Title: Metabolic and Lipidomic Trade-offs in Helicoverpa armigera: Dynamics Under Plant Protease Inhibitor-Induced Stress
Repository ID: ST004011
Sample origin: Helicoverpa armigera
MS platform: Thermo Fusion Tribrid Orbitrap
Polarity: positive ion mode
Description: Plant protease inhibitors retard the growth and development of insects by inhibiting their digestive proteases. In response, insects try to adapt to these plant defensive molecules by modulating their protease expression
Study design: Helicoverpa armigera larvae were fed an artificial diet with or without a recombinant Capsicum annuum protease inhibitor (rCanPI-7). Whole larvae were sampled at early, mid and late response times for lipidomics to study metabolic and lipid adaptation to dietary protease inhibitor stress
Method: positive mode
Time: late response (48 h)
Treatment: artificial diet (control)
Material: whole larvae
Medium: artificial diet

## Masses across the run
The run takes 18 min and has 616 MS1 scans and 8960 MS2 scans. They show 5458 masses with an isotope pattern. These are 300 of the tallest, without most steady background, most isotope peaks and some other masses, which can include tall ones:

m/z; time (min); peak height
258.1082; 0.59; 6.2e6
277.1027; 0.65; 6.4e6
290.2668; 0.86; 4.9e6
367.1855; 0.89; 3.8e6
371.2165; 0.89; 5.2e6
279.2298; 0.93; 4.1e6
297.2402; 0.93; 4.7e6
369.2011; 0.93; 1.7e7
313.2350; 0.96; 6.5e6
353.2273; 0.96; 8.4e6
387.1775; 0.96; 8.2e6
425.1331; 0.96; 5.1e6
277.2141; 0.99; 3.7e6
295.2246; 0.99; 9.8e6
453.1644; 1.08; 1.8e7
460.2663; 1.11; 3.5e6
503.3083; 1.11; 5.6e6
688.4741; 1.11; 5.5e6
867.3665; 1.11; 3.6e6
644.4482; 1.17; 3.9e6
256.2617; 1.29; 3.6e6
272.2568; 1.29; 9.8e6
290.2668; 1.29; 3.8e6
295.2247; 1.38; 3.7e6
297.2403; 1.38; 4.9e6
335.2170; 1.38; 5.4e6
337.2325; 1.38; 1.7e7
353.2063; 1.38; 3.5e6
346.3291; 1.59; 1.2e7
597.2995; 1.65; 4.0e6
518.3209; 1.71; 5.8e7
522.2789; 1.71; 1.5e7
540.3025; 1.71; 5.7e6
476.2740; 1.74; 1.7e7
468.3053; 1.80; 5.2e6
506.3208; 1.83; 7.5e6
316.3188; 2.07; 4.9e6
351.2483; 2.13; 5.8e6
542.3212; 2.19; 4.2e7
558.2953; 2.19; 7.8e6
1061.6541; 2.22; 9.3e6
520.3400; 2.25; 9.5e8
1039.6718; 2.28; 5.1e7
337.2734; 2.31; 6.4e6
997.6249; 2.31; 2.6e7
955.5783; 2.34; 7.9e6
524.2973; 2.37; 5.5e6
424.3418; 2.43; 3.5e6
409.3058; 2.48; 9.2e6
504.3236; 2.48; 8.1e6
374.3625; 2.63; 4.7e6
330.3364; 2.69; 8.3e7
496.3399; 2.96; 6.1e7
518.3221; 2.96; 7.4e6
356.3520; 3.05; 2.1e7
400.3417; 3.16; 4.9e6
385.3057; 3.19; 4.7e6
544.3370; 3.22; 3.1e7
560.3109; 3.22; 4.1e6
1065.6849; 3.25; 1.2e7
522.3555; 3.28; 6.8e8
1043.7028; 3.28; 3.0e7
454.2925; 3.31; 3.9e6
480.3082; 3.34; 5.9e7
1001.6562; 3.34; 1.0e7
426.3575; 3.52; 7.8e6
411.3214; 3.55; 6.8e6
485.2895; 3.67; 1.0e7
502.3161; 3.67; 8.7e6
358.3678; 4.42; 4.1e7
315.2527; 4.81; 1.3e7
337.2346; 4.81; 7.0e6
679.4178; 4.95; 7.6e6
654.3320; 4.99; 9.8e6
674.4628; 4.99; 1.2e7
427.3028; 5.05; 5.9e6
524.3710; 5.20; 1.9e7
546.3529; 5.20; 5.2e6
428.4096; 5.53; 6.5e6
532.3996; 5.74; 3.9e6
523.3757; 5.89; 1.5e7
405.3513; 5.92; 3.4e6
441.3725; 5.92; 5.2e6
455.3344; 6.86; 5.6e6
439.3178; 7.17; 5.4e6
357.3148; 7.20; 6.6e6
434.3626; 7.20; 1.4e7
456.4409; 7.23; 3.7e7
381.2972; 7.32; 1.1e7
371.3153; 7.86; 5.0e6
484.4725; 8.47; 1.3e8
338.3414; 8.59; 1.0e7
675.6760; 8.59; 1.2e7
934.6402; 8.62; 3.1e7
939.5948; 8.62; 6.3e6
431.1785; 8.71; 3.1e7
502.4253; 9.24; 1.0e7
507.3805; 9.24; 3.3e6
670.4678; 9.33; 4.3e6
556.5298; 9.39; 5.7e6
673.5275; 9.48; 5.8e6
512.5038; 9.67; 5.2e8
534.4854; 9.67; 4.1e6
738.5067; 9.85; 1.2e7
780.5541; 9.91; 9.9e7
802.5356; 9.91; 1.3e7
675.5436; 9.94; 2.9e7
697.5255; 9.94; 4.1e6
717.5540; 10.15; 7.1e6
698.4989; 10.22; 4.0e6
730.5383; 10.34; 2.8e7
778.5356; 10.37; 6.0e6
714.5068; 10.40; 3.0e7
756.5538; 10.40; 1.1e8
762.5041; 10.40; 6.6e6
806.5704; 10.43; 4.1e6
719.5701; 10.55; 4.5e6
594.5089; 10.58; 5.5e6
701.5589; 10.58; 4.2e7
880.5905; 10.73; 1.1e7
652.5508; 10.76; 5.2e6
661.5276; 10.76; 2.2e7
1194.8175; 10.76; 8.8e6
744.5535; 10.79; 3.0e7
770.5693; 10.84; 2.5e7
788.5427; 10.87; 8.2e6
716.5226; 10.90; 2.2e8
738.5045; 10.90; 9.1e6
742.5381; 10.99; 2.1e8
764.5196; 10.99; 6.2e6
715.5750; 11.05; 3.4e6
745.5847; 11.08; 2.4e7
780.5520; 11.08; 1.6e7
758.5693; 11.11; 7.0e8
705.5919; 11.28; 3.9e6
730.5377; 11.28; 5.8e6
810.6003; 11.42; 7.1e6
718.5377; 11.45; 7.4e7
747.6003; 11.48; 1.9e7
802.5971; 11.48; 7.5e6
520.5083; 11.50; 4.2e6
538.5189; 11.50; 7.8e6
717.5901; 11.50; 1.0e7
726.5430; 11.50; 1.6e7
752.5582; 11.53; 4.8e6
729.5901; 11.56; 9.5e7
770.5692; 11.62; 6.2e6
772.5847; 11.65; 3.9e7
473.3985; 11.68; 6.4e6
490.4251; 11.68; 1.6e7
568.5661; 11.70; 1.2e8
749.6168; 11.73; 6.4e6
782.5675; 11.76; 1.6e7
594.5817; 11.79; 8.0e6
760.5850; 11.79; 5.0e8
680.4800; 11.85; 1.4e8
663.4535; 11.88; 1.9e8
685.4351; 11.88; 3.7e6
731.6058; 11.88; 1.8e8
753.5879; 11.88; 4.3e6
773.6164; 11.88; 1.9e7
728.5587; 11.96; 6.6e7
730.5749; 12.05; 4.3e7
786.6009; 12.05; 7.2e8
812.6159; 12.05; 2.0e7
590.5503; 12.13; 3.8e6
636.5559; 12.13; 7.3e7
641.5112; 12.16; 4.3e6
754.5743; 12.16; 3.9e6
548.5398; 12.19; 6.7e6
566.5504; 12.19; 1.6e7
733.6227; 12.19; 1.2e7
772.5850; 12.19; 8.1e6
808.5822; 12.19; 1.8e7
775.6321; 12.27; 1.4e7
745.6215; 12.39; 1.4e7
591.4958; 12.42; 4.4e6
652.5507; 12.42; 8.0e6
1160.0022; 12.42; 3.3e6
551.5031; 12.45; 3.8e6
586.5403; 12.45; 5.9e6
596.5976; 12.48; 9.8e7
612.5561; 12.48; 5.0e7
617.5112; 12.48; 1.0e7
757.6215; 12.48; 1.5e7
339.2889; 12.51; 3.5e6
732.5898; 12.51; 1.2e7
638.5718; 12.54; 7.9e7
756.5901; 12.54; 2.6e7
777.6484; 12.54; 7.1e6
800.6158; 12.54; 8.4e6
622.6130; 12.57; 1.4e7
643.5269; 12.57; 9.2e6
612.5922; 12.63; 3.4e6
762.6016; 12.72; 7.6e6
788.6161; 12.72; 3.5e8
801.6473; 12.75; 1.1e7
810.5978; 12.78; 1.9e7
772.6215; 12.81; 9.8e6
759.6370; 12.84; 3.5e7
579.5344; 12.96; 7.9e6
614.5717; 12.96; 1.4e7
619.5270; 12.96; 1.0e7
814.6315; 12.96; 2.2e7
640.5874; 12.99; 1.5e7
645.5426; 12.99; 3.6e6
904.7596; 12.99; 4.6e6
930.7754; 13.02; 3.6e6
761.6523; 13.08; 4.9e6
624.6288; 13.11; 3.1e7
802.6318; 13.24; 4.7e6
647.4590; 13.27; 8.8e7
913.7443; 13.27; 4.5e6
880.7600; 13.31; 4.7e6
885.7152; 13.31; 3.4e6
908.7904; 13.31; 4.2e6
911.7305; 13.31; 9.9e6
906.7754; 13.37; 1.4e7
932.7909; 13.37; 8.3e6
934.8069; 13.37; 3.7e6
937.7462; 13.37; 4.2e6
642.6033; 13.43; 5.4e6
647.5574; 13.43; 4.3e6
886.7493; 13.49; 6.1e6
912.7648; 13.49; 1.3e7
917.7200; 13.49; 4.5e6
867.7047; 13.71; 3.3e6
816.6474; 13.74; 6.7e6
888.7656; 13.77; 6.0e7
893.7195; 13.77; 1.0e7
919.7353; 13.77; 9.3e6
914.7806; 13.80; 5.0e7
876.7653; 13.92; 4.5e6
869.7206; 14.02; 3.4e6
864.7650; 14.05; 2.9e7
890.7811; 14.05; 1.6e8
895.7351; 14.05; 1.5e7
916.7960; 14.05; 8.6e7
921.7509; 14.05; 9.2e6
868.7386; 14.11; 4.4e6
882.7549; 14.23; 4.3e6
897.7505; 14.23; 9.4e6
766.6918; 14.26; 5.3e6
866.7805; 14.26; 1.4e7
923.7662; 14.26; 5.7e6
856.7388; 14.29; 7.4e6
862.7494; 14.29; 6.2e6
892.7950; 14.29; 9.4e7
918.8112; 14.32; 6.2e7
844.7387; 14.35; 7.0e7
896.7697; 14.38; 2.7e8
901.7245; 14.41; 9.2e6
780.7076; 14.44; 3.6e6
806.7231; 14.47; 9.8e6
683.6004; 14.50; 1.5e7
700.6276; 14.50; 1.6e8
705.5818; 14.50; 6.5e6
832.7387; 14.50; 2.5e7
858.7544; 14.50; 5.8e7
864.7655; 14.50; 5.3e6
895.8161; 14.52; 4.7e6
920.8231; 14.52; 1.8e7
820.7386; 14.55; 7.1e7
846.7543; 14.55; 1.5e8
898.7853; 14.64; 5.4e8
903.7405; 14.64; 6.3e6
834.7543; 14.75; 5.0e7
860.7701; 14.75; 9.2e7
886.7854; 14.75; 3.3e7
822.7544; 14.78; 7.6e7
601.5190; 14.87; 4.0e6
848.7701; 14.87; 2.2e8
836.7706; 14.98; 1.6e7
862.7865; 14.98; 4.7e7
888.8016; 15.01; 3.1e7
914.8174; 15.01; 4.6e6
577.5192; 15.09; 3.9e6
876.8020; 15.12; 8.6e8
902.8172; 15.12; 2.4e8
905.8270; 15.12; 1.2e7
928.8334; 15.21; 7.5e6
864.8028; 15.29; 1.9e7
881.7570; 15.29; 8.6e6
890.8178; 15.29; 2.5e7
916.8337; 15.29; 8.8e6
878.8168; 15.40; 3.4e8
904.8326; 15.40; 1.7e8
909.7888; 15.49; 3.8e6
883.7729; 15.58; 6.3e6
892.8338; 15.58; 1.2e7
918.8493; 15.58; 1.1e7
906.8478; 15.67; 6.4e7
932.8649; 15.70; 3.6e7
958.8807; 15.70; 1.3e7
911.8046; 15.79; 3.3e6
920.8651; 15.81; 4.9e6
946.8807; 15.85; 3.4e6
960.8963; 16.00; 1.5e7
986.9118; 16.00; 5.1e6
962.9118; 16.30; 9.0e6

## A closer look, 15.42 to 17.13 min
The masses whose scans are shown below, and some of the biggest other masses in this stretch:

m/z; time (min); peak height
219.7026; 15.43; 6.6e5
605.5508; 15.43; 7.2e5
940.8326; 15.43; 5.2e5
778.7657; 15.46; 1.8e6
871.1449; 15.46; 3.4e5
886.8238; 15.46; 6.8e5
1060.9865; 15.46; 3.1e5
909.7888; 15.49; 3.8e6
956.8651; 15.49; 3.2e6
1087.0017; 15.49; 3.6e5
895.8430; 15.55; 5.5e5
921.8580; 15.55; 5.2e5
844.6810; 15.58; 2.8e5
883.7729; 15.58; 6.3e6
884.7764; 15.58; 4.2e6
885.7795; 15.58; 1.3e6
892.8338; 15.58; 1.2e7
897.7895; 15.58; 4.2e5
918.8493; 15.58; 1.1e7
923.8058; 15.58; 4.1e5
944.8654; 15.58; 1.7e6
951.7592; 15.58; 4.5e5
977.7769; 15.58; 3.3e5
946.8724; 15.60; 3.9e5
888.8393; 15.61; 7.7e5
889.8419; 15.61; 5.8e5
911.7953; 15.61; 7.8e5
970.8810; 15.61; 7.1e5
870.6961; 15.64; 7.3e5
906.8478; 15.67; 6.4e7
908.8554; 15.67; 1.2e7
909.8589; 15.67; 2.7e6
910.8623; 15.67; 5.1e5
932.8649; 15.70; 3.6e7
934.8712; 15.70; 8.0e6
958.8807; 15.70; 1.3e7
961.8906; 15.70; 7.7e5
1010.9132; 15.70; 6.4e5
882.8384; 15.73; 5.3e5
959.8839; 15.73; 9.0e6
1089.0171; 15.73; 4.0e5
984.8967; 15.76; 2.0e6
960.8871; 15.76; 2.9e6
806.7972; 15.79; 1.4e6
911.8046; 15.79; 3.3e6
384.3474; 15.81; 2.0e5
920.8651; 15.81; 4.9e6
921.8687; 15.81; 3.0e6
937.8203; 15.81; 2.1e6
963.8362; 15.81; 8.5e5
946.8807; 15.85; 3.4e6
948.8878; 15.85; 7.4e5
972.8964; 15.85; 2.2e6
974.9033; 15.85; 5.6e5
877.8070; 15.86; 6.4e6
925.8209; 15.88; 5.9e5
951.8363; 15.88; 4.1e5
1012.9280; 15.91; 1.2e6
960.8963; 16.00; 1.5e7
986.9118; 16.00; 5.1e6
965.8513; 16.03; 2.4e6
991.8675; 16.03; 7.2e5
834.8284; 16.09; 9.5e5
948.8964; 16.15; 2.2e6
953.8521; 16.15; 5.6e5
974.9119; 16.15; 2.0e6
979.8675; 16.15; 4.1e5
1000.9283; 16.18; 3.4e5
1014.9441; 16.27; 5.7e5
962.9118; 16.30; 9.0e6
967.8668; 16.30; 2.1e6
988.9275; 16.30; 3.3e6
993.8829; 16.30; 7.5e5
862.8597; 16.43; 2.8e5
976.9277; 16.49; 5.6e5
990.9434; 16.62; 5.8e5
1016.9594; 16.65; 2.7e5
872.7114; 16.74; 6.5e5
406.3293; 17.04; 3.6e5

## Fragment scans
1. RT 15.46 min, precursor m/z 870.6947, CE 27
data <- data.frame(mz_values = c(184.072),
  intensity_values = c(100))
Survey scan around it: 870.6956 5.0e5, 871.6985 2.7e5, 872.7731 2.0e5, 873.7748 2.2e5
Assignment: C50H97NO8P+; most likely C50H96NO8P as [M+H]+. No structure assigned. Class: Glycerophospholipids.
Peak assignments: 184.072 C5H15NO4P+

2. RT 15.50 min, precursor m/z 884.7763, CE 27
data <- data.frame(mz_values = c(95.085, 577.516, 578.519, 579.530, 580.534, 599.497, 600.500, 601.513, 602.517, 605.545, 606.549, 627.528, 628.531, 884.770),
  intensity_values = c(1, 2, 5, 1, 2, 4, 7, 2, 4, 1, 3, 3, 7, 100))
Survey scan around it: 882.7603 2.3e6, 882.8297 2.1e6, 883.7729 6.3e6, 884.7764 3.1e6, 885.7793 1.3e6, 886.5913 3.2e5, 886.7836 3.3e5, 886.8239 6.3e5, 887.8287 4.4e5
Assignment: The ion is C55H104NaO6+. What was isolated is the M+1 isotope of that ion.

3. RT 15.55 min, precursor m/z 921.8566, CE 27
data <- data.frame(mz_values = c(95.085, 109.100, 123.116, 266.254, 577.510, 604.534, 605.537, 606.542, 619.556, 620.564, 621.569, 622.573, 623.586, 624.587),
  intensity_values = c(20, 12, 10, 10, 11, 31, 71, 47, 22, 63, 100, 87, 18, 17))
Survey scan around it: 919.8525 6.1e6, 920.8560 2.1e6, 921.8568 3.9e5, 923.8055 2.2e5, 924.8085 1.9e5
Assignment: The ion is C57H113N2O6+. This ion alone may not settle the call.

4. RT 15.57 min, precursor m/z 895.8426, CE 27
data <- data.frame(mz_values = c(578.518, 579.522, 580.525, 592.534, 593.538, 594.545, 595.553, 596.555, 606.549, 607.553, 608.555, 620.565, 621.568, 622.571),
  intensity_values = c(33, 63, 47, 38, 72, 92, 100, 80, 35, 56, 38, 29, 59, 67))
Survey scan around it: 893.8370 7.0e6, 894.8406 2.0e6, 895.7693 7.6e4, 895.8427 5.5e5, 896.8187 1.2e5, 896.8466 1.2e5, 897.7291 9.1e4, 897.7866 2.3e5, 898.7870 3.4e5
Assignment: The ion is C55H111N2O6+. This ion alone may not settle the call.

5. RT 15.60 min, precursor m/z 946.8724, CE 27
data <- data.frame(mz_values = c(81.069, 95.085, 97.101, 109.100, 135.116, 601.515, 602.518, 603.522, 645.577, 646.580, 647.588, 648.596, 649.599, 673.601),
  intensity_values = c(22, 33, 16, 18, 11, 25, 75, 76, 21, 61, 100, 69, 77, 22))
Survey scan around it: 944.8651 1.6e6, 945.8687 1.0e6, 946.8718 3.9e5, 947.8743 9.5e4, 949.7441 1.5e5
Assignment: The ion is C60H114NO6+. What was isolated is the M+2 isotope of that ion.

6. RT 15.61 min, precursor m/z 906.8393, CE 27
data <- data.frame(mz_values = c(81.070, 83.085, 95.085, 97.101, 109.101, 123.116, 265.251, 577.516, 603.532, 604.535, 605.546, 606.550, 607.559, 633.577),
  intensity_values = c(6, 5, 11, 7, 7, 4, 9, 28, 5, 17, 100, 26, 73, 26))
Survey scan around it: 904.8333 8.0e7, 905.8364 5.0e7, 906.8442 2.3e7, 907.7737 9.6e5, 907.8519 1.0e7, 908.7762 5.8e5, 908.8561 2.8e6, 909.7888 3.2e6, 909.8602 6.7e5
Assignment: Best ion formula, uncertain: C57H110NO6+.

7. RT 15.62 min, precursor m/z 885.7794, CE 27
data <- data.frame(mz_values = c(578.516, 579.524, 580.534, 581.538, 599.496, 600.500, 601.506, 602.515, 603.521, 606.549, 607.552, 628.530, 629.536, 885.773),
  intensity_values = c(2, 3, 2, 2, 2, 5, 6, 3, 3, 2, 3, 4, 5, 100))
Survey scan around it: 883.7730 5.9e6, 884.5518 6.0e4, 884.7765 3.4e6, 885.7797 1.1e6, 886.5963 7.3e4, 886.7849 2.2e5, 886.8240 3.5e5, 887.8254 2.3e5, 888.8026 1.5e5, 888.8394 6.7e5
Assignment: The ion is C55H104NaO6+. What was isolated is the M+2 isotope of that ion.

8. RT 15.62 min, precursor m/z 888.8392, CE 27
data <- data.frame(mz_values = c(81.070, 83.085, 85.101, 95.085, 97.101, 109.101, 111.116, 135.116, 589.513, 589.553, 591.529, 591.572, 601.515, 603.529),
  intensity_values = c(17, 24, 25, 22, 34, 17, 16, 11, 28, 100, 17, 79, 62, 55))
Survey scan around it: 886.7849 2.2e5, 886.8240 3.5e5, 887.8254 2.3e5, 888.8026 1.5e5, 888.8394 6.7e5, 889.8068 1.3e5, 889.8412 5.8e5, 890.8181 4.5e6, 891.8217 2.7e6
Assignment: Best ion formula, uncertain: C57H110NO5+.
Peak assignments: 603.529 C39H71O4+; 591.529 C38H71O4+; 589.553 C39H73O3+; 589.513 C38H69O4+; 135.116 C10H15+; 111.116 C8H15+; 109.101 C8H13+; 97.101 C7H13+; 95.085 C7H11+; 85.101 C6H13+; 83.085 C6H11+; 81.070 C6H9+

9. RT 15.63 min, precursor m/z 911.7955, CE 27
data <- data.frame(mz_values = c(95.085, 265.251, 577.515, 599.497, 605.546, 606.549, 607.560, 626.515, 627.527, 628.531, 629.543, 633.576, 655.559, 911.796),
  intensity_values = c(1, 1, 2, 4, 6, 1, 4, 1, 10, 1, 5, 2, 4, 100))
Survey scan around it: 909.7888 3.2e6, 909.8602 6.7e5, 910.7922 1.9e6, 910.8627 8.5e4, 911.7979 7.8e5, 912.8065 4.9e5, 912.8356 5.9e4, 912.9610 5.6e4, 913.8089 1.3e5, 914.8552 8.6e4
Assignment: Best ion formula, uncertain: C57H106NaO6+.

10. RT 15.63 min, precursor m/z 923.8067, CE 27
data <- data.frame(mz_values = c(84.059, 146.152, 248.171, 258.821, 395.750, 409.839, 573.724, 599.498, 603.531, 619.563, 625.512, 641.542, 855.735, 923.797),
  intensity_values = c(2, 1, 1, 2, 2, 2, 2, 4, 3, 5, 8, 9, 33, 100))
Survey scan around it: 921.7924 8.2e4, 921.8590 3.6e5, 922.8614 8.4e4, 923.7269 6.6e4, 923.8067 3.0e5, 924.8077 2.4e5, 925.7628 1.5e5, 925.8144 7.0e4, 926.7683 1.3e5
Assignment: Best ion formula, uncertain: C58H108NaO6+.
Peak assignments: 923.797 precursor; 855.735 C53H100NaO6+ (C5H8 lost); 641.542 C40H74NaO4+; 625.512 C39H70NaO4+

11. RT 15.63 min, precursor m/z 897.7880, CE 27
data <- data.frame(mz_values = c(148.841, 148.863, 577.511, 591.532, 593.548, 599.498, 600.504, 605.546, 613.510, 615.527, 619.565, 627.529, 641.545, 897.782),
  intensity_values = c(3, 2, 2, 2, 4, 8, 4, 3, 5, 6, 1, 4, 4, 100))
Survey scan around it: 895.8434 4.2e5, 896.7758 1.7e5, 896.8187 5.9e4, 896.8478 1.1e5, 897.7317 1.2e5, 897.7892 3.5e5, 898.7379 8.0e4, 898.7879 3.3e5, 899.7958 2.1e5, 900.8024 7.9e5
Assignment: Best ion formula, uncertain: C56H106NaO6+.
Peak assignments: 897.782 precursor; 641.545 C40H74NaO4+; 627.529 C39H72NaO4+; 619.565 C40H75O4+; 615.527 C38H72NaO4+; 613.510 C38H70NaO4+; 599.498 C37H68NaO4+; 593.548 C38H73O4+; 591.532 C38H71O4+; 577.511 C35H70NaO4+

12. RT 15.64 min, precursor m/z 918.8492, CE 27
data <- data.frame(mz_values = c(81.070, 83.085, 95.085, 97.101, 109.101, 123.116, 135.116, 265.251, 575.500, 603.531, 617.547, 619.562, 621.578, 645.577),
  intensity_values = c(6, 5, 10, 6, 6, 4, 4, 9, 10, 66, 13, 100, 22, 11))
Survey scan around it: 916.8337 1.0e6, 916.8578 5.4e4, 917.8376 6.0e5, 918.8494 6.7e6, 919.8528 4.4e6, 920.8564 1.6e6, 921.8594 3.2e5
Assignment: Lipid: TG 55:2 (C58H108O6, [M+NH4]+).
Peak assignments: 645.577 C42H77O4+; 621.578 C40H77O4+; 619.562 C40H75O4+; 617.547 C40H73O4+; 603.531 C39H71O4+; 575.500 C37H67O4+; 265.251 C18H33O+; 135.116 C10H15+; 123.116 C9H15+; 109.101 C8H13+; 97.101 C7H13+; 95.085 C7H11+; 83.085 C6H11+; 81.070 C6H9+

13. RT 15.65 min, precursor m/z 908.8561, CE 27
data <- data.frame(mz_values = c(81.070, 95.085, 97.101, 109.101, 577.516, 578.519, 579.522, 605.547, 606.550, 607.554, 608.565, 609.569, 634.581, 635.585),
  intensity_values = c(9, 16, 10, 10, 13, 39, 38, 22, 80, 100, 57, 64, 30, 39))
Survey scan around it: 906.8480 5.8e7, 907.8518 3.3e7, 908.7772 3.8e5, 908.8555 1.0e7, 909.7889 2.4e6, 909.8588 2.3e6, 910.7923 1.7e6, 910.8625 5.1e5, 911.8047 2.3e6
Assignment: Best ion formula, uncertain: C57H112NO6+. What was isolated is the M+2 isotope of that ion.

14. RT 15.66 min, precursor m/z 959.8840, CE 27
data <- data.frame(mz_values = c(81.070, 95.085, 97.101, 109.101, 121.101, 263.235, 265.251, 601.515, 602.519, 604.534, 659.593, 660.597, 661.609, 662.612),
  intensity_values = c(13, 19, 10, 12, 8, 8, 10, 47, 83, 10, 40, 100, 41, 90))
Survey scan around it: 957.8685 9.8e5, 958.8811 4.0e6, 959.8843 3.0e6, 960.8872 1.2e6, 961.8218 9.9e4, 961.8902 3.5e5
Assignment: The ion is C61H116NO6+. What was isolated is the M+1 isotope of that ion.

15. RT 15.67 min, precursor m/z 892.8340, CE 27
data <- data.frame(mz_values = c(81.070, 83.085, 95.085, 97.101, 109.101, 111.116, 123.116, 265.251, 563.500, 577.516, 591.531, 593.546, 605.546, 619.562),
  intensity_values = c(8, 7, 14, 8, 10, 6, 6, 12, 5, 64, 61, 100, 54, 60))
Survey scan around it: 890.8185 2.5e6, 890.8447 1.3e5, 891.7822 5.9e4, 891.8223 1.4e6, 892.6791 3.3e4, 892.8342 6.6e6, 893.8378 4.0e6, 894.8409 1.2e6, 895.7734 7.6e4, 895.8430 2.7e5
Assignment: Level 3: TG 53:1 | C56H106O6 | [M+NH4]+.
Peak assignments: 619.562 C40H75O4+; 605.546 C39H73O4+; 593.546 C38H73O4+; 591.531 C38H71O4+; 577.516 C37H69O4+; 563.500 C36H67O4+; 265.251 C18H33O+; 123.116 C9H15+; 111.116 C8H15+; 109.101 C8H13+; 97.101 C7H13+; 95.085 C7H11+; 83.085 C6H11+; 81.070 C6H9+

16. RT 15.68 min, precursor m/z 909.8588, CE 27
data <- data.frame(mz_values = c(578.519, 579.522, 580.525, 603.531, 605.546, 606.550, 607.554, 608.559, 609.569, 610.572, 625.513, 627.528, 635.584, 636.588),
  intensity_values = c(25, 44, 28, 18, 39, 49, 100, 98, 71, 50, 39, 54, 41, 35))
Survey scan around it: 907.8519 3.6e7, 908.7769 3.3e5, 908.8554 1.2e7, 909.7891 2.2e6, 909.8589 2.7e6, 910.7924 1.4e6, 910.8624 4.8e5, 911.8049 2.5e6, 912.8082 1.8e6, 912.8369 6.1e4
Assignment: The ion is C56H113N2O6+. This ion alone may not settle the call.

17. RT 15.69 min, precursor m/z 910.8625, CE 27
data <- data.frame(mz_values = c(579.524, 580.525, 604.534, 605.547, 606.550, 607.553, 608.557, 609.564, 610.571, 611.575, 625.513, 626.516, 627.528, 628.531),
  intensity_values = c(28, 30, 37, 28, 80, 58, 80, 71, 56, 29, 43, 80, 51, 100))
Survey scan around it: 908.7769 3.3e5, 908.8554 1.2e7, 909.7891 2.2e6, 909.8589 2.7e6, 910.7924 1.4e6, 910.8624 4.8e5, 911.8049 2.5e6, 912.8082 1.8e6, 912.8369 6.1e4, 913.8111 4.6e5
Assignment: No confident match or formula. The spectrum may be mixed.

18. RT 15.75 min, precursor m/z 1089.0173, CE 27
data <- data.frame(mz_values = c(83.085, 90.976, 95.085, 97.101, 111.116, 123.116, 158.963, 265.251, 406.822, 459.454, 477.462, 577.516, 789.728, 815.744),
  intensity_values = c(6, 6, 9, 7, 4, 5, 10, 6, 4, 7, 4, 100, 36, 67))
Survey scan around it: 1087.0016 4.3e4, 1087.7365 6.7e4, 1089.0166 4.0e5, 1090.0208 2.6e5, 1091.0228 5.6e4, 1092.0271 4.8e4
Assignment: By mass alone: 97.101 C7H13+, 95.085 C7H11+, 83.085 C6H11+.

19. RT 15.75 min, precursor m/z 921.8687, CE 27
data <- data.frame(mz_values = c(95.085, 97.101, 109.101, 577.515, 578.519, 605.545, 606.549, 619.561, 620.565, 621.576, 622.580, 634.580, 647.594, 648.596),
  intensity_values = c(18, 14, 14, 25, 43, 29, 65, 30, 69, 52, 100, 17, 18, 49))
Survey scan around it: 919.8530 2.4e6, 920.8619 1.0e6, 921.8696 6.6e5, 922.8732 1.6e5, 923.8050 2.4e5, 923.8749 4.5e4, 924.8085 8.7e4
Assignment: The ion is C58H114NO6+. What was isolated is the M+1 isotope of that ion.

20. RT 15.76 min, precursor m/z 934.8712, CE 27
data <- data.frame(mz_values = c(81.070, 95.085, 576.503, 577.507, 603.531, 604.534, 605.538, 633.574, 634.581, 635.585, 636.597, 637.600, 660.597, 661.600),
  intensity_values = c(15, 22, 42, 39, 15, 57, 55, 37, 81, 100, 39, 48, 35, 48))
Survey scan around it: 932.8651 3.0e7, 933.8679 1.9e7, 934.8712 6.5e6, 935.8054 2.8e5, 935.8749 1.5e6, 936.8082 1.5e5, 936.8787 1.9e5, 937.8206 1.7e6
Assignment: The ion is C59H114NO6+. What was isolated is the M+2 isotope of that ion.

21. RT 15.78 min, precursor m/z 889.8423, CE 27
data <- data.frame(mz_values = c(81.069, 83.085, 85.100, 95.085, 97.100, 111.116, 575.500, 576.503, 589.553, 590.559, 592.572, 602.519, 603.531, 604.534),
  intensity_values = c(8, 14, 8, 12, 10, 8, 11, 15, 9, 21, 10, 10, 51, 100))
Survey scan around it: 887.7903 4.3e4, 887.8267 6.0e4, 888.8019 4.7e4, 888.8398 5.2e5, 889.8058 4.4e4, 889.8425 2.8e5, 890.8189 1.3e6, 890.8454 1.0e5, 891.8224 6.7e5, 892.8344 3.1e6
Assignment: The ion is C57H110NO5+. What was isolated is the M+1 isotope of that ion.

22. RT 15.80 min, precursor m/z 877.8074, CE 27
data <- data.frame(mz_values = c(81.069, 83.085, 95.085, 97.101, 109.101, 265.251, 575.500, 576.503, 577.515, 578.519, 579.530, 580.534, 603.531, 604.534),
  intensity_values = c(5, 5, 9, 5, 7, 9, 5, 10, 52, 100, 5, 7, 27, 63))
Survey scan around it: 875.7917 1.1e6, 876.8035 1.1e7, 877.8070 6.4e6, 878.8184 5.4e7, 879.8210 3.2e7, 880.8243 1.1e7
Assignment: The ion is C55H106NO6+. What was isolated is the M+1 isotope of that ion.

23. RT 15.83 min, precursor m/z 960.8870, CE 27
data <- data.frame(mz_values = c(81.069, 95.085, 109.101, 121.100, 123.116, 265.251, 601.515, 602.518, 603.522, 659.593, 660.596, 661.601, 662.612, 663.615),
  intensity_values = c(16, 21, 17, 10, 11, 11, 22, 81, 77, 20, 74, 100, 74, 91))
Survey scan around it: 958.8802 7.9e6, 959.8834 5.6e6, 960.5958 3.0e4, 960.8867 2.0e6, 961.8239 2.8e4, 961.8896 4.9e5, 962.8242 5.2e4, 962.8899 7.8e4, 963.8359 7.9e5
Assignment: The ion is C61H116NO6+. What was isolated is the M+2 isotope of that ion.

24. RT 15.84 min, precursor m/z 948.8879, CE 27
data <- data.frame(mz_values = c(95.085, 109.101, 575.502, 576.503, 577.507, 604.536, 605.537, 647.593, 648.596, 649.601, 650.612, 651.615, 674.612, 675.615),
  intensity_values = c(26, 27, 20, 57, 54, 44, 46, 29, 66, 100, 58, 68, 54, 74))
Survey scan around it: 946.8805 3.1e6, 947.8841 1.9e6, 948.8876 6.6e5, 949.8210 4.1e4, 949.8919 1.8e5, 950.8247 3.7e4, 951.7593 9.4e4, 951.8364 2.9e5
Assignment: The ion is C60H116NO6+. What was isolated is the M+2 isotope of that ion.

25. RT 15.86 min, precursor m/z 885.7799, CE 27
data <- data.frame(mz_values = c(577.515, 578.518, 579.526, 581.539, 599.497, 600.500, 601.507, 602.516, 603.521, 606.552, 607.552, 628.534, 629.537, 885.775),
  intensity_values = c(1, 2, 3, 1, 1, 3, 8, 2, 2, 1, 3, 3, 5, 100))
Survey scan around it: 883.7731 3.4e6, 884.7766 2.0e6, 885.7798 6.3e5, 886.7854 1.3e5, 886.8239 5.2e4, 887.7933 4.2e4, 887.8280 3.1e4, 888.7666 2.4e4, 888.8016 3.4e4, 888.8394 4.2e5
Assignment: The ion is C55H104NaO6+. What was isolated is the M+2 isotope of that ion.

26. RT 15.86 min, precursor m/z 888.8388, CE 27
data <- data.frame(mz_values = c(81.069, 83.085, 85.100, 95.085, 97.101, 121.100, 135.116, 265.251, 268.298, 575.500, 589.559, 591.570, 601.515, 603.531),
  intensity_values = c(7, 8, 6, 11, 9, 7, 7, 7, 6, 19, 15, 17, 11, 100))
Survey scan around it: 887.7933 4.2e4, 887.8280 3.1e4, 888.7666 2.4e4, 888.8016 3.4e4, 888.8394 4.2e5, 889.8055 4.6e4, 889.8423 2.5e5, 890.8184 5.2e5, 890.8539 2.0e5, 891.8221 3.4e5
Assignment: Best ion formula, uncertain: C57H110NO5+.
Peak assignments: 603.531 C39H71O4+; 591.570 C39H75O3+; 575.500 C37H67O4+; 268.298 C18H38N+; 265.251 C18H33O+; 135.116 C10H15+; 121.100 C9H13+; 97.101 C7H13+; 95.085 C7H11+; 85.100 C6H13+; 83.085 C6H11+; 81.069 C6H9+

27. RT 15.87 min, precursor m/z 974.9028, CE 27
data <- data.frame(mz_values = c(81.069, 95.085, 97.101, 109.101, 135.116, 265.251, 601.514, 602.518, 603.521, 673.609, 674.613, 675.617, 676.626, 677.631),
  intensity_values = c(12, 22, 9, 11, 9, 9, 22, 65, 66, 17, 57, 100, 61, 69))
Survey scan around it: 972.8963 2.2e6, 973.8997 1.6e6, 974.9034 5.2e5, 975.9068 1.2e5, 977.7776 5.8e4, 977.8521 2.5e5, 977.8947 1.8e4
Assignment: The ion is C62H118NO6+. What was isolated is the M+2 isotope of that ion.

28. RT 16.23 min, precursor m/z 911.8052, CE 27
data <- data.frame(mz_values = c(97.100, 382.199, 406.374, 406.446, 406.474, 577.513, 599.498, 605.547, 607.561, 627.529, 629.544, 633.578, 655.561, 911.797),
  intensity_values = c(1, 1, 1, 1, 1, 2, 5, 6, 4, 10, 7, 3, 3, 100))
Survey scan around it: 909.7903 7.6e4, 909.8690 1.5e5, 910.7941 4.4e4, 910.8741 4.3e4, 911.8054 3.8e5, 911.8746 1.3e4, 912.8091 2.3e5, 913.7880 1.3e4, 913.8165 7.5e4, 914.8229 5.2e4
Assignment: C57H108NaO6+; most likely C57H108O6 as [M+Na]+. No structure assigned. Class: Glycerolipids.
Peak assignments: 911.797 precursor; 655.561 C41H76NaO4+; 629.544 C39H74NaO4+; 627.529 C39H72NaO4+; 599.498 C37H68NaO4+; 577.513 C35H70NaO4+; 97.100 C7H13+

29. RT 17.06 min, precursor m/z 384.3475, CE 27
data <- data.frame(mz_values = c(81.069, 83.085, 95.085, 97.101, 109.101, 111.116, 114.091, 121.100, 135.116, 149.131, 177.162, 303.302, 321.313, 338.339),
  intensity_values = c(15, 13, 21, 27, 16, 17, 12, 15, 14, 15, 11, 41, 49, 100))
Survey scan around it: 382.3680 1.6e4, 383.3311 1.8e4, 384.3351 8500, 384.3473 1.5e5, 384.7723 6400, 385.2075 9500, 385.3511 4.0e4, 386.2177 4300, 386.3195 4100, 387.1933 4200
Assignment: C23H46NO3+; most likely C23H45NO3 as [M+H]+. No structure assigned.
Ranked candidates for C23H45NO3 [M+H]+: 23-amino-23-oxotricosanoic acid, NC(=O)CCCCCCCCCCCCCCCCCCCCCC(=O)O, p=0.14; other, p=0.86
Peak assignments: 338.339 C22H44NO+ (CH2O2 lost); 321.313 C22H41O+ (CH5NO2 lost); 303.302 C22H39+; 177.162 C13H21+; 149.131 C11H17+; 135.116 C10H15+; 121.100 C9H13+; 114.091 C6H12NO+; 111.116 C8H15+; 109.101 C8H13+; 97.101 C7H13+; 95.085 C7H11+; 83.085 C6H11+; 81.069 C6H9+

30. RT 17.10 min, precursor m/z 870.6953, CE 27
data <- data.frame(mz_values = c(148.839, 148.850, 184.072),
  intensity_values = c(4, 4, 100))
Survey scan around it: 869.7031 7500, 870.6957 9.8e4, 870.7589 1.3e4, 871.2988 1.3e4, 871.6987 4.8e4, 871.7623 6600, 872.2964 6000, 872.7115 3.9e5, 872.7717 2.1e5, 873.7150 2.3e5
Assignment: Fragments are those of a phosphatidylcholine. Mass fits PC 42:2, C50H96NO8P, as [M+H]+.
Peak assignments: 184.072 C5H15NO4P+

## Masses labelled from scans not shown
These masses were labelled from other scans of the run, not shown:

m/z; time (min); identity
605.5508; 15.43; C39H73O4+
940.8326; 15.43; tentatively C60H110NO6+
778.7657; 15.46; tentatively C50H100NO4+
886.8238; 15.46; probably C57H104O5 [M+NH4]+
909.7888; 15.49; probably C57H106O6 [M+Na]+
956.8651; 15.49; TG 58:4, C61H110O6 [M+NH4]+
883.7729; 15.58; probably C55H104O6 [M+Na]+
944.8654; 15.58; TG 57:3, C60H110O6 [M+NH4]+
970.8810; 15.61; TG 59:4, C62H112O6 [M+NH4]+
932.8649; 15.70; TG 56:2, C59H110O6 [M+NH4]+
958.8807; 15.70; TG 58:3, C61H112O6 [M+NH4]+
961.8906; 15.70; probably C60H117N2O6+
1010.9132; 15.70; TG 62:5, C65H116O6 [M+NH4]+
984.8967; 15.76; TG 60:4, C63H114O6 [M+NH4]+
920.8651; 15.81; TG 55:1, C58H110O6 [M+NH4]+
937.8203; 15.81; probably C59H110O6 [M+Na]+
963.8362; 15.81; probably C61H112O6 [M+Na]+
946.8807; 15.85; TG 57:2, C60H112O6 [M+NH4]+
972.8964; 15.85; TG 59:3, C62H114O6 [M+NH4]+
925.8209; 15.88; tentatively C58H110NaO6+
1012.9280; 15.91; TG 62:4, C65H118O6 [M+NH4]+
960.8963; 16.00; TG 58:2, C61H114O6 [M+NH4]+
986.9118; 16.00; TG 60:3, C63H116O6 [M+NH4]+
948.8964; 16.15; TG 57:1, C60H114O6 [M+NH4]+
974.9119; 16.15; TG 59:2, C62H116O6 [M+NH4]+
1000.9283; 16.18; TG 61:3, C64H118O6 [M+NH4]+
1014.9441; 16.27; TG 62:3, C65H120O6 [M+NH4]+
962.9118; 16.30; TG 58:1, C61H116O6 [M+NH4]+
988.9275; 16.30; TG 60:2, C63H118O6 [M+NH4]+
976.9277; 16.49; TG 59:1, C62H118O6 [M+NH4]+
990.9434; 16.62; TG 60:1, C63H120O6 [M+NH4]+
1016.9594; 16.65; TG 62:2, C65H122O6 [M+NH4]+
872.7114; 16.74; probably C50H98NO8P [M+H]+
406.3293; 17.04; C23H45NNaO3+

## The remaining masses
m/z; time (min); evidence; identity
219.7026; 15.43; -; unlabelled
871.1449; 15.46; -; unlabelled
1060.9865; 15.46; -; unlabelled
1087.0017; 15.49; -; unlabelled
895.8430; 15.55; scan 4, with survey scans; probably an isotope peak of 892.8338, and not the ion that its scan alone suggests
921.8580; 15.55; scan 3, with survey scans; probably an isotope peak of 918.8493, and not the ion that its scan alone suggests
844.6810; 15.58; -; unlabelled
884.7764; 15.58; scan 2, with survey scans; probably an isotope peak of 883.7729
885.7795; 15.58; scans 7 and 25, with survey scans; probably an isotope peak of 883.7729
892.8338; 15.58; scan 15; TG 53:1, C56H106O6 [M+NH4]+
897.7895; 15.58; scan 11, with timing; probably [M+Na]+ of the molecule that gives 892.8338 (TG 53:1)
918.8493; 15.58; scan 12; TG 55:2, C58H108O6 [M+NH4]+
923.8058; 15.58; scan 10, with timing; probably [M+Na]+ of the molecule that gives 918.8493 (TG 55:2)
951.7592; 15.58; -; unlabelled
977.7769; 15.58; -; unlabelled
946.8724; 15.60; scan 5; perhaps an isotope peak of C60H114NO6+
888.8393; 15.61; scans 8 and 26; tentatively C57H110NO5+
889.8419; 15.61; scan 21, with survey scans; probably an isotope peak of 888.8393
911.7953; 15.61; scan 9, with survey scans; probably an isotope peak of 909.7888
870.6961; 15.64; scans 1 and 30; PC 42:2, C50H96NO8P [M+H]+
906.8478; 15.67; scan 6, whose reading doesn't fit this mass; unlabelled
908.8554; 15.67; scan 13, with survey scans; probably an isotope peak of 906.8478
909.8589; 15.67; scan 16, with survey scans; probably an isotope peak of 906.8478, and not the ion that its scan alone suggests
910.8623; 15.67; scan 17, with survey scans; probably an isotope peak of 906.8478
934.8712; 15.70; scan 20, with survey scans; probably an isotope peak of 932.8649
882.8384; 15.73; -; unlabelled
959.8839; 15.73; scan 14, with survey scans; probably an isotope peak of 958.8807
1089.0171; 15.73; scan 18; unlabelled
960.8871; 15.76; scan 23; perhaps an isotope peak of C61H116NO6+
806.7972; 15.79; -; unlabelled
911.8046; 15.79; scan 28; probably C57H108O6 [M+Na]+
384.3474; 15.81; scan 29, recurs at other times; probably C23H45NO3 [M+H]+ (perhaps background, or a peak's tail)
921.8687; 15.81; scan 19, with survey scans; probably an isotope peak of 920.8651
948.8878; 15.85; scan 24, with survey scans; probably an isotope peak of 946.8807
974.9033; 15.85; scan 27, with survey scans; probably an isotope peak of 972.8964
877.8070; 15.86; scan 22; perhaps an isotope peak of C55H106NO6+
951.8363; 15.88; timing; probably [M+Na]+ of the molecule that gives 946.8807 (TG 57:2)
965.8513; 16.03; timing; probably [M+Na]+ of the molecule that gives 960.8963 (TG 58:2)
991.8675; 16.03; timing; probably [M+Na]+ of the molecule that gives 986.9118 (TG 60:3)
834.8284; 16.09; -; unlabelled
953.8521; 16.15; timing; probably [M+Na]+ of the molecule that gives 948.8964 (TG 57:1)
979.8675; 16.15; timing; probably [M+Na]+ of the molecule that gives 974.9119 (TG 59:2)
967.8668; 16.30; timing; probably [M+Na]+ of the molecule that gives 962.9118 (TG 58:1)
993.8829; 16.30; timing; probably [M+Na]+ of the molecule that gives 988.9275 (TG 60:2)
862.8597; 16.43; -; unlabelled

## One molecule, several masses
- At 15.58 min, 2 masses probably come from one molecule, TG 53:1 (C56H106O6): 892.8338 [M+NH4]+ and 897.7895 [M+Na]+.
- At 15.58 min, 2 masses probably come from one molecule, TG 55:2 (C58H108O6): 918.8493 [M+NH4]+ and 923.8058 [M+Na]+.
- At 15.85 min, 2 masses probably come from one molecule, TG 57:2 (C60H112O6): 946.8807 [M+NH4]+ and 951.8363 [M+Na]+.
- At 16.00 min, 2 masses probably come from one molecule, TG 58:2 (C61H114O6): 960.8963 [M+NH4]+ and 965.8513 [M+Na]+.
- At 16.00 min, 2 masses probably come from one molecule, TG 60:3 (C63H116O6): 986.9118 [M+NH4]+ and 991.8675 [M+Na]+.
- At 16.15 min, 2 masses probably come from one molecule, TG 57:1 (C60H114O6): 948.8964 [M+NH4]+ and 953.8521 [M+Na]+.
- At 16.15 min, 2 masses probably come from one molecule, TG 59:2 (C62H116O6): 974.9119 [M+NH4]+ and 979.8675 [M+Na]+.
- At 16.30 min, 2 masses probably come from one molecule, TG 58:1 (C61H116O6): 962.9118 [M+NH4]+ and 967.8668 [M+Na]+.
- At 16.30 min, 2 masses probably come from one molecule, TG 60:2 (C63H118O6): 988.9275 [M+NH4]+ and 993.8829 [M+Na]+.